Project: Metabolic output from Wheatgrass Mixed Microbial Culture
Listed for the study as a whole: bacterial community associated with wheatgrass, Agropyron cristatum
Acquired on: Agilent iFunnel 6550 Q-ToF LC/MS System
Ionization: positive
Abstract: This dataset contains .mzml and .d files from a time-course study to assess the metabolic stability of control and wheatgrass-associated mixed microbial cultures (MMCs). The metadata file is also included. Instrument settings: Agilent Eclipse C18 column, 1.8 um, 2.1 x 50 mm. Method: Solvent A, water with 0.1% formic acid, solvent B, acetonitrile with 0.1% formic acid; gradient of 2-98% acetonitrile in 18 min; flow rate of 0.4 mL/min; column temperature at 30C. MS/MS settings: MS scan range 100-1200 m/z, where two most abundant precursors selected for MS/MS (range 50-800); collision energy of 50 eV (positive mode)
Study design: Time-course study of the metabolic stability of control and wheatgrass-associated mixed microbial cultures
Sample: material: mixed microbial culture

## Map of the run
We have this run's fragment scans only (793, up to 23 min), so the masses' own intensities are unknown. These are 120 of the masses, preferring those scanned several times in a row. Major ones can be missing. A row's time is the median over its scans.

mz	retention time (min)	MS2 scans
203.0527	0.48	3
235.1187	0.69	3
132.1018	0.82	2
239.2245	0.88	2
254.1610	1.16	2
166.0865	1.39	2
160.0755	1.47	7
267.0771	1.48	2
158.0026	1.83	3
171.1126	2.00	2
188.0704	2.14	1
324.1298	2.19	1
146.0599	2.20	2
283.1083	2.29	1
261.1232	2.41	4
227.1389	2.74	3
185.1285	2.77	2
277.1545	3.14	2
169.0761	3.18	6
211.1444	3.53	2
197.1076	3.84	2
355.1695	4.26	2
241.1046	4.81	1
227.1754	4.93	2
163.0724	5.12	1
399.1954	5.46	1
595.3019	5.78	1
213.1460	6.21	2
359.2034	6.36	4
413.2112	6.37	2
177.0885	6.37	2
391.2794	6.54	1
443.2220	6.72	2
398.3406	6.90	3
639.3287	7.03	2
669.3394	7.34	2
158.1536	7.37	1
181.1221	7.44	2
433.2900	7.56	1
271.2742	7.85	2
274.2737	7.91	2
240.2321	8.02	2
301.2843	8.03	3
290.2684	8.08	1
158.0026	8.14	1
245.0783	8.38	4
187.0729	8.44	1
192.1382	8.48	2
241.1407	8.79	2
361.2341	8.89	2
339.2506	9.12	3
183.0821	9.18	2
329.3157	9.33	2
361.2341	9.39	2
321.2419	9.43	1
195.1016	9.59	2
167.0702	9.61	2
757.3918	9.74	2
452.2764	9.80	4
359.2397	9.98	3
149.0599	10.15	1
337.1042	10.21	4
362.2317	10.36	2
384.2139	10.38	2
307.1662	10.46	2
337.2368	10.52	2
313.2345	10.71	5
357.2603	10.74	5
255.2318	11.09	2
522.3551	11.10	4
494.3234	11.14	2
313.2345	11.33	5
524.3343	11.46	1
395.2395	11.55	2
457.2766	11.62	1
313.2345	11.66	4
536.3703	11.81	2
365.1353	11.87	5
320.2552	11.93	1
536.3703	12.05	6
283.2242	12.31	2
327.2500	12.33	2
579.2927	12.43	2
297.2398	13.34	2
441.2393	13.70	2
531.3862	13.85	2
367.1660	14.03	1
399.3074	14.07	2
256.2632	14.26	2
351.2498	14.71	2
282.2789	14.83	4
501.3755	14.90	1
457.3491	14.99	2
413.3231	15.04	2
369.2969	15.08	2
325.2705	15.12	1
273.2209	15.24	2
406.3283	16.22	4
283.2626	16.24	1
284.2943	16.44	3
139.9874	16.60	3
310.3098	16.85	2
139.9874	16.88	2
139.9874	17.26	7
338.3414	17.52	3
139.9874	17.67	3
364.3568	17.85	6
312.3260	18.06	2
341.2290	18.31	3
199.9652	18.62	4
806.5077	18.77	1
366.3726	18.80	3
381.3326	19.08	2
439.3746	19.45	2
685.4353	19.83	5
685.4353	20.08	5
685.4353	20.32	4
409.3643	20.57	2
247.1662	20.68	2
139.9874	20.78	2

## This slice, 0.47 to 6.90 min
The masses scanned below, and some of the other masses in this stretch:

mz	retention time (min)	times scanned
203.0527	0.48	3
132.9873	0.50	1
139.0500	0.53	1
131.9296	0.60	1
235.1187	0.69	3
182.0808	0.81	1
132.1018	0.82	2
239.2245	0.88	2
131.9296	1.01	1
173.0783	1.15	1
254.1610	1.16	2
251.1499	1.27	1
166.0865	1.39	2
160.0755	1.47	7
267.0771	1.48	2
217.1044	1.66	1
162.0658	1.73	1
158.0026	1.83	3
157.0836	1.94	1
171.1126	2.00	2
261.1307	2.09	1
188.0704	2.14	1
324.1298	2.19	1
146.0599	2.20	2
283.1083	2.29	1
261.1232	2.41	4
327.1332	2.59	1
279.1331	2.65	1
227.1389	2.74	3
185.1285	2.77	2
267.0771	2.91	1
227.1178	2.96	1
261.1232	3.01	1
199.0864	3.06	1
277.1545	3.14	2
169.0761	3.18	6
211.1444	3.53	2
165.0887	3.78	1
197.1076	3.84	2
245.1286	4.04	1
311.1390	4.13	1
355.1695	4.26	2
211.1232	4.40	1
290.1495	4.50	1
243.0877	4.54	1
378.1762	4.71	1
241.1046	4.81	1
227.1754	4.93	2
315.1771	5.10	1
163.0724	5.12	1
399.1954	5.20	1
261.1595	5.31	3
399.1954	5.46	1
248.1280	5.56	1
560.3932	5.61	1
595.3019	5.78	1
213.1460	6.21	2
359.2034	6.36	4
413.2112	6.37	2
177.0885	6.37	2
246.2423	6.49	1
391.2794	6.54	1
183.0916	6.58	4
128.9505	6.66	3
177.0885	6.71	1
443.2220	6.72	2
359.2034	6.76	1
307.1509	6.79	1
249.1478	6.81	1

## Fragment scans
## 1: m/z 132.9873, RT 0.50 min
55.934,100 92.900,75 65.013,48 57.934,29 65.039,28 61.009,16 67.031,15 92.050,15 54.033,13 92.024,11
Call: No confident match or formula.

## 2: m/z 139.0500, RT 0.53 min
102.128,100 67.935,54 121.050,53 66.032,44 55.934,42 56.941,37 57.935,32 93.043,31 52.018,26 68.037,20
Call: Likely formula C6H6N2O2 ([M+H]+, ion C6H7N2O2+). Much of the strong signal is not assigned to this ion.

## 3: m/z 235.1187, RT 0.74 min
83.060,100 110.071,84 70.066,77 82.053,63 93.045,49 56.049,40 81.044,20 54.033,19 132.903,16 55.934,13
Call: Formula C11H14N4O2, ion [M+H]+. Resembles Cyclo(his-pro) (O=C1NC(Cc2c[nH]cn2)C(=O)N2CCCC12) but not peak for peak; possibly an isomer.
Peaks: 54.033 = C3H4N+ | 56.049 = C3H6N+ | 70.066 = C4H8N+ | 81.044 = C4H5N2+ | 83.060 = C4H7N2+ | 93.045 = C5H5N2+ | 110.071 = C5H8N3+

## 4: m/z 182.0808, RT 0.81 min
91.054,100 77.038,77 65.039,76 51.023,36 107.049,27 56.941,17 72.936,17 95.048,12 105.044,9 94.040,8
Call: Ion formula C9H12NO3+; adduct and structure open. (p = 1.00).
Peaks: 51.023 = C4H3+ | 65.039 = C5H5+ | 77.038 = C6H5+ | 91.054 = C7H7+ (C2H5NO3 lost) | 107.049 = C7H7O+ (C2H5NO2 lost)

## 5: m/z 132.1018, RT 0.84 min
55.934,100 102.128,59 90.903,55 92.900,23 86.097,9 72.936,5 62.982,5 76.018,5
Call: Ion formula C6H14NO2+; adduct and structure open. Much of the strong signal is not assigned to this ion.

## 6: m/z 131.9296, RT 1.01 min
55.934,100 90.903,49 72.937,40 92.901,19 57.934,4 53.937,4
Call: Likely inorganic or metal-containing ion. (p = 0.80)

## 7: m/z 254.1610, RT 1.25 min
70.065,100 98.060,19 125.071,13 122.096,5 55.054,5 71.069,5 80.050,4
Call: [M+H]+ of C11H19N5O2; a weak lead is Verpacamide A, NC(N)=NCCCC1NC(=O)C2CCCN2C1=O or something close to it. (p = 0.67).
Peaks: 55.054 = C4H7+ | 70.065 = C4H8N+ | 80.050 = C5H6N+ | 98.060 = C5H8NO+ | 122.096 = C8H12N+ | 125.071 = C6H9N2O+

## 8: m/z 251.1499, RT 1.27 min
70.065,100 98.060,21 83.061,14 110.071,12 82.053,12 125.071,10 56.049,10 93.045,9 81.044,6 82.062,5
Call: Likely formula C12H18N4O2 ([M+H]+, ion C12H19N4O2+). (p = 0.82).
Peaks: 56.049 = C3H6N+ | 70.065 = C4H8N+ | 81.044 = C4H5N2+ | 83.061 = C4H7N2+ | 93.045 = C5H5N2+ | 98.060 = C5H8NO+ | 110.071 = C5H8N3+ | 125.071 = C6H9N2O+

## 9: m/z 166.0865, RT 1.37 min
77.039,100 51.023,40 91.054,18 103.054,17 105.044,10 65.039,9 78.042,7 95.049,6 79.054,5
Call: Tentative: Phenylalanine (C9H11NO2, [M+H]+), NC(Cc1ccccc1)C(=O)O, or a close isomer.
Peaks: 51.023 = C4H3+ | 65.039 = C5H5+ | 77.039 = C6H5+ (C3H7NO2 lost) | 79.054 = C6H7+ (C3H5NO2 lost) | 91.054 = C7H7+ (C2H5NO2 lost) | 103.054 = C8H7+ (CH5NO2 lost)

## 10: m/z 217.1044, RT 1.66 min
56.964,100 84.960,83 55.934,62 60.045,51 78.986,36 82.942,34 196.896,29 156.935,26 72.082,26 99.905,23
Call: Low-mass fragments fit 60.045 C2H6NO+.

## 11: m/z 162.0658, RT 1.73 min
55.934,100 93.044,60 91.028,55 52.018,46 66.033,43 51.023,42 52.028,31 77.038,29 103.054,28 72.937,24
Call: Best ion formula, uncertain: C8H8N3O+. (p = 0.59).
Peaks: 51.023 = C4H3+ | 52.018 = C3H2N+ | 66.033 = C4H4N+ (C4H4N2O lost) | 77.038 = C6H5+ (C2H3N3O lost) | 91.028 = C5H3N2+ (C3H5NO lost) | 93.044 = C5H5N2+ (C3H3NO lost)

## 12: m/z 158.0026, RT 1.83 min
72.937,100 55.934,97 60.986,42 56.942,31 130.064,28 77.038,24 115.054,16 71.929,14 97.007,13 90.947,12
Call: Likely inorganic or metal-containing ion. (p = 0.80)

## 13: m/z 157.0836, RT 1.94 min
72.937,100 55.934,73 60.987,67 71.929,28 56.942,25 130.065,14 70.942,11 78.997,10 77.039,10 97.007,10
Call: Unknown.

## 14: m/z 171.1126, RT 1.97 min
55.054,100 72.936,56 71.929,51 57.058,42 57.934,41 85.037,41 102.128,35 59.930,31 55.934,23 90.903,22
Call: Likely formula C8H14N2O2 ([M+H]+, ion C8H15N2O2+). Much of the strong signal is not assigned to this ion.

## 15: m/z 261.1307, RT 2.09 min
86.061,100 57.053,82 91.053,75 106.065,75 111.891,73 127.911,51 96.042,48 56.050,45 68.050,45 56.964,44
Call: Low-mass fragments fit 106.065 C7H8N+, 91.053 C7H7+, 68.050 C4H6N+, 56.050 C3H6N+.

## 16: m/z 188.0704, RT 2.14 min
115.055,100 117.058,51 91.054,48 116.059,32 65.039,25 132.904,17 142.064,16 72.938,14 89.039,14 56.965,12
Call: Ion formula C11H10NO2+; adduct and structure open. (p = 0.99).
Peaks: 65.039 = C5H5+ | 89.039 = C7H5+ (C4H5NO2 lost) | 91.054 = C7H7+ (C4H3NO2 lost) | 115.055 = C9H7+ (C2H3NO2 lost) | 117.058 = C8H7N+• | 142.064 = C10H8N+ (CH2O2 lost)

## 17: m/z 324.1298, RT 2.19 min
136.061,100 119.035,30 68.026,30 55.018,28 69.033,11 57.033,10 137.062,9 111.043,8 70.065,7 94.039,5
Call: Likely formula C13H17N5O5 ([M+H]+, ion C13H18N5O5+). (p = 0.96). Class: Purine nucleosides.
Peaks: 55.018 = C3H3O+ | 57.033 = C3H5O+ | 69.033 = C4H5O+ | 70.065 = C4H8N+ | 111.043 = C6H7O2+ | 119.035 = C5H3N4+

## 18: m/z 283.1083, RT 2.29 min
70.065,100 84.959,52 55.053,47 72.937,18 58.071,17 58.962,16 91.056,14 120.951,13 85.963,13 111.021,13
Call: Low-mass fragments fit 70.065 C4H8N+.

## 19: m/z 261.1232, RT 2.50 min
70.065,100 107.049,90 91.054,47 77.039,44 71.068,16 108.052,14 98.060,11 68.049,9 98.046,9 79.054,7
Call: [M+H]+ of C14H16N2O3; probably cyclo(tyrosyl-prolyl), O=C1NC(Cc2ccc(O)cc2)C(=O)N2CCCC12 or a near isomer. (p = 0.89).
Peaks: 68.049 = C4H6N+ | 70.065 = C4H8N+ | 77.039 = C6H5+ | 79.054 = C6H7+ | 91.054 = C7H7+ | 98.060 = C5H8NO+ | 107.049 = C7H7O+

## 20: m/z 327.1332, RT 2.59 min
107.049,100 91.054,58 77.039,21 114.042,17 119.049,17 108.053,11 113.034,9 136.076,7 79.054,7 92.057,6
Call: [M+H]+ of C18H18N2O4; probably O=C1NC(Cc2ccc(O)cc2)C(=O)NC1Cc1ccc(O)cc1 or a near isomer. (p = 0.75).
Peaks: 77.039 = C6H5+ | 79.054 = C6H7+ | 91.054 = C7H7+ | 107.049 = C7H7O+ | 113.034 = C4H5N2O2+ | 119.049 = C8H7O+ | 136.076 = C8H10NO+

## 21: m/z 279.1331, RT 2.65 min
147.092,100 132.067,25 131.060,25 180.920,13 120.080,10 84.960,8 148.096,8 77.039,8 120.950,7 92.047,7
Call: Best ion formula, uncertain: C14H19N2O4+. (p = 0.56).
Peaks: 77.039 = C6H5+ | 120.080 = C8H10N+ | 131.060 = C8H7N2+ | 147.092 = C9H11N2+
Possible structures for C14H18N2O4 [M+H]+ (probability): alpha-ribazole, Cc1cc2ncn(C3OC(CO)C(O)C3O)c2cc1C 0.47 | other 0.53

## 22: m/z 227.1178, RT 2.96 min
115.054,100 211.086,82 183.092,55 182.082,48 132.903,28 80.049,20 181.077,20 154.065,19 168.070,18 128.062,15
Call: Best ion formula, uncertain: C14H15N2O+. This spectrum alone may not be enough to confirm it. (p = 0.78).
Peaks: 80.049 = C5H6N+ | 115.054 = C9H7+ | 128.062 = C10H8+• | 154.065 = C11H8N+ (C3H7NO lost) | 183.092 = C12H11N2+ (C2H4O lost) | 211.086 = C13H11N2O+ (CH4 lost)

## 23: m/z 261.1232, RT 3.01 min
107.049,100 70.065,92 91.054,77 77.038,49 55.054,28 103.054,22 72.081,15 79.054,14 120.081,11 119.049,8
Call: Likely formula C14H16N2O3 ([M+H]+, ion C14H17N2O3+). (p = 0.97).
Peaks: 55.054 = C4H7+ | 70.065 = C4H8N+ | 72.081 = C4H10N+ | 77.038 = C6H5+ | 79.054 = C6H7+ | 91.054 = C7H7+ | 103.054 = C8H7+ | 107.049 = C7H7O+ | 119.049 = C8H7O+ | 120.081 = C8H10N+

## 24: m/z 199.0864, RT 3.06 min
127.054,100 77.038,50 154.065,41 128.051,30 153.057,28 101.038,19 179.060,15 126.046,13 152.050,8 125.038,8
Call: Likely formula C12H10N2O ([M+H]+, ion C12H11N2O+). (p = 0.98).
Peaks: 77.038 = C6H5+ | 101.038 = C8H5+ (C4H6N2O lost) | 126.046 = C10H6+• | 127.054 = C10H7+ (C2H4N2O lost) | 152.050 = C11H6N+ (CH5NO lost) | 153.057 = C11H7N+• | 154.065 = C11H8N+ (CH3NO lost)

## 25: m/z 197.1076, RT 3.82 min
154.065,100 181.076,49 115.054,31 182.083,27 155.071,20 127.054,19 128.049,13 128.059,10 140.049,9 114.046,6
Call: Likely formula C13H12N2 ([M+H]+, ion C13H13N2+). (p = 0.98).
Peaks: 115.054 = C9H7+ (C4H6N2 lost) | 127.054 = C10H7+ (C3H6N2 lost) | 128.049 = C9H6N+ (C4H7N lost) | 140.049 = C10H6N+ (C3H7N lost) | 154.065 = C11H8N+ (C2H5N lost) | 181.076 = C12H9N2+ (CH4 lost) | 182.083 = C12H10N2+•
Possible structures for C13H12N2 [M+H]+ (probability): Ethylbeta-carboline, CCc1nccc2c1[nH]c1ccccc12 0.44 | other 0.56

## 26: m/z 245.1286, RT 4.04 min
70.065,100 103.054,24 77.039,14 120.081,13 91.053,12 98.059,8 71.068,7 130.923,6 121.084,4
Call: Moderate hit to cyclo(L-Phe-D-Pro), O=C1NC(Cc2ccccc2)C(=O)N2CCCC12; C14H16N2O2 as [M+H]+. The formula is firmer than the structure.
Peaks: 70.065 = C4H8N+ | 77.039 = C6H5+ | 91.053 = C7H7+ | 98.059 = C5H8NO+ | 103.054 = C8H7+ | 120.081 = C8H10N+

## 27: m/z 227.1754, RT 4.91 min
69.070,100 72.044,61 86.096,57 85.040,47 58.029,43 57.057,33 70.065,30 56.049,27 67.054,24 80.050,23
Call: Likely formula C12H22N2O2 ([M+H]+, ion C12H23N2O2+). (p = 0.96). Class: Carboxylic acids and derivatives.
Peaks: 56.049 = C3H6N+ | 58.029 = C2H4NO+ | 67.054 = C5H7+ | 69.070 = C5H9+ | 70.065 = C4H8N+ | 72.044 = C3H6NO+ | 80.050 = C5H6N+ | 85.040 = C3H5N2O+ | 86.096 = C5H12N+

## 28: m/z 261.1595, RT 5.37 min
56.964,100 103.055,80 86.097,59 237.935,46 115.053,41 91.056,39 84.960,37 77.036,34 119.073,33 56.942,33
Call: Likely formula C15H20N2O2 ([M+H]+, ion C15H21N2O2+). Much of the strong signal is not assigned to this ion.

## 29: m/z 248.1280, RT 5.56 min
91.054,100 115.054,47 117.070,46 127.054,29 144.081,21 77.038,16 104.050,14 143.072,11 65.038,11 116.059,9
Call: Likely formula C14H17NO3 ([M+H]+, ion C14H18NO3+). (p = 0.93).
Peaks: 65.038 = C5H5+ | 77.038 = C6H5+ | 91.054 = C7H7+ | 104.050 = C7H6N+ | 115.054 = C9H7+ | 117.070 = C9H9+ | 127.054 = C10H7+ | 143.072 = C10H9N+• | 144.081 = C10H10N+

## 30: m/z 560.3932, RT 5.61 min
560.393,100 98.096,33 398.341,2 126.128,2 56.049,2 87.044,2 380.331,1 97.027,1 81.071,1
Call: Best ion formula, uncertain: C33H54NO6+. (p = 0.66).
Peaks: 56.049 = C3H6N+ | 81.071 = C6H9+ | 87.044 = C4H7O2+ | 97.027 = C5H5O2+ | 98.096 = C6H12N+ | 126.128 = C8H16N+ | 380.331 = C27H42N+ | 398.341 = C27H44NO+ | 560.393 = C33H54NO6+ precursor

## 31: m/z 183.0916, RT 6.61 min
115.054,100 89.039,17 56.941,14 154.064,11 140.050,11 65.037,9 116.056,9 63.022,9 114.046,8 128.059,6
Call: Best structure, with high confidence: Harman, Cc1nccc2c1[nH]c1ccccc12 (C12H10N2, [M+H]+). This scan alone may not settle the call. (p = 0.93).
Peaks: 63.022 = C5H3+ | 65.037 = C5H5+ | 89.039 = C7H5+ (C5H6N2 lost) | 115.054 = C9H7+ (C3H4N2 lost) | 140.050 = C10H6N+ (C2H5N lost) | 154.064 = C11H8N+ (CH3N lost)
Possible structures for C12H10N2 [M+H]+ (probability): Harman, Cc1nccc2c1[nH]c1ccccc12 0.93 | other 0.07

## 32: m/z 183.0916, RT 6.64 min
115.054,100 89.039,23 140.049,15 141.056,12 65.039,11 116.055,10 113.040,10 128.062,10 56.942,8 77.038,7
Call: [M+H]+ of C12H10N2, probably Harman, Cc1nccc2c1[nH]c1ccccc12. (p = 0.78).
Peaks: 65.039 = C5H5+ | 77.038 = C6H5+ phenyl | 89.039 = C7H5+ (C5H6N2 lost) | 115.054 = C9H7+ (C3H4N2 lost) | 140.049 = C10H6N+ (C2H5N lost)
Possible structures for C12H10N2 [M+H]+ (probability): Harman, Cc1nccc2c1[nH]c1ccccc12 0.78 | other 0.22

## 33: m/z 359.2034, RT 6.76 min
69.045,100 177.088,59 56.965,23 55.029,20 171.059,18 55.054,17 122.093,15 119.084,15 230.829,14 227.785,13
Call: Best ion formula, uncertain: C14H27N6O5+. This spectrum alone may not be enough to confirm it. (p = 0.62).
Peaks: 55.029 = C2H3N2+ | 55.054 = C4H7+ | 69.045 = C3H5N2+ | 177.088 = C7H9N6+

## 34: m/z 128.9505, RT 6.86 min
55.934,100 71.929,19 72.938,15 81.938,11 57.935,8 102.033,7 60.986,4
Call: Likely inorganic or metal-containing ion. (p = 0.80)

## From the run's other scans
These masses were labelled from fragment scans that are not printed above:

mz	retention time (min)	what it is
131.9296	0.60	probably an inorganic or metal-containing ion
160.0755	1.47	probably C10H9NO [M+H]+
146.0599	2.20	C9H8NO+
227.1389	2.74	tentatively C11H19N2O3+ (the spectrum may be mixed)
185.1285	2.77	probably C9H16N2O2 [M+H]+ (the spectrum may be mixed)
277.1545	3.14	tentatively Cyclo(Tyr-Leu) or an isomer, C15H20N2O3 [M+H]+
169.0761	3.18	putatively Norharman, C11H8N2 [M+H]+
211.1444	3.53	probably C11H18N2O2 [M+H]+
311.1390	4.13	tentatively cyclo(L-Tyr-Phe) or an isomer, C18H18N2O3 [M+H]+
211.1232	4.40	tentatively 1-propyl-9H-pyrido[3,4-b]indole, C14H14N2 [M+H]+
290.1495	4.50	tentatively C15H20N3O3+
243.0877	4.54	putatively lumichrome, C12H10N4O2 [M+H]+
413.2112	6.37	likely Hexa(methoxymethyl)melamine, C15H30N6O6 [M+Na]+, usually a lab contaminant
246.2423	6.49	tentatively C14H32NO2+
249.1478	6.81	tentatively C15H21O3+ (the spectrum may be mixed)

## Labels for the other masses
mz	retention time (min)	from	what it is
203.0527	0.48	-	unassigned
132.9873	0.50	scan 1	unassigned
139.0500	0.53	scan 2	probably C6H6N2O2 [M+H]+ (the spectrum may be mixed)
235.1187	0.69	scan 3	tentatively Cyclo(his-pro) or an isomer, C11H14N4O2 [M+H]+
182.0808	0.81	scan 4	C9H12NO3+
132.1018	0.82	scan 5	probably C6H14NO2+ (the spectrum may be mixed)
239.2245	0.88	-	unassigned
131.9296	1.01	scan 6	probably an inorganic or metal-containing ion
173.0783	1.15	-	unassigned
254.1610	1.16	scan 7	tentatively Verpacamide A or an isomer, C11H19N5O2 [M+H]+
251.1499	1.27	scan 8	probably C12H18N4O2 [M+H]+
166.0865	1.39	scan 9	tentatively Phenylalanine or an isomer, C9H11NO2 [M+H]+
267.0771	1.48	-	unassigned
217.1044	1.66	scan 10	unassigned
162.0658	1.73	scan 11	tentatively C8H8N3O+
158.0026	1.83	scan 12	probably an inorganic or metal-containing ion
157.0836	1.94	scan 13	unassigned
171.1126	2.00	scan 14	probably C8H14N2O2 [M+H]+ (the spectrum may be mixed)
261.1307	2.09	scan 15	unassigned
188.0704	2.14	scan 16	C11H10NO2+
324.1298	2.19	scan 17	probably C13H17N5O5 [M+H]+
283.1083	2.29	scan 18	unassigned
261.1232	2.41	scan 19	likely cyclo(tyrosyl-prolyl) or an isomer, C14H16N2O3 [M+H]+
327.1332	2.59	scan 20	likely O=C1NC(Cc2ccc(O)cc2)C(=O)NC1Cc1ccc(O)cc1 or an isomer, C18H18N2O4 [M+H]+
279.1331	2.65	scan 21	tentatively C14H19N2O4+
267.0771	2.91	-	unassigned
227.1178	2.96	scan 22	tentatively C14H15N2O+
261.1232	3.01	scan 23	probably C14H16N2O3 [M+H]+
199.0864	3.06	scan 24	probably C12H10N2O [M+H]+
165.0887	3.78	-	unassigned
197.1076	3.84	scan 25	probably C13H12N2 [M+H]+
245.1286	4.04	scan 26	tentatively cyclo(L-Phe-D-Pro) or an isomer, C14H16N2O2 [M+H]+
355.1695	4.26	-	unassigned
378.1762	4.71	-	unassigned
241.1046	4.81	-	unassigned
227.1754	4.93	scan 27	probably C12H22N2O2 [M+H]+
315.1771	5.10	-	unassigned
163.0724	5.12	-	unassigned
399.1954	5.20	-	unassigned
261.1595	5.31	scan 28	probably C15H20N2O2 [M+H]+ (the spectrum may be mixed)
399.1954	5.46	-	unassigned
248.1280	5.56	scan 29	probably C14H17NO3 [M+H]+
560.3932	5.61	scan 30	tentatively C33H54NO6+
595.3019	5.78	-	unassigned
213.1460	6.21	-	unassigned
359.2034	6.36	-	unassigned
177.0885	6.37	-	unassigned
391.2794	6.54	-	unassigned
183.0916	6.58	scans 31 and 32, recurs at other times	likely Harman, C12H10N2 [M+H]+ (perhaps background, or a peak's tail)
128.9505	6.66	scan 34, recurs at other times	probably an inorganic or metal-containing ion (perhaps background, or a peak's tail)
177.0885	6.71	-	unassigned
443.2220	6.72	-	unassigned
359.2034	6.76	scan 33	tentatively C14H27N6O5+
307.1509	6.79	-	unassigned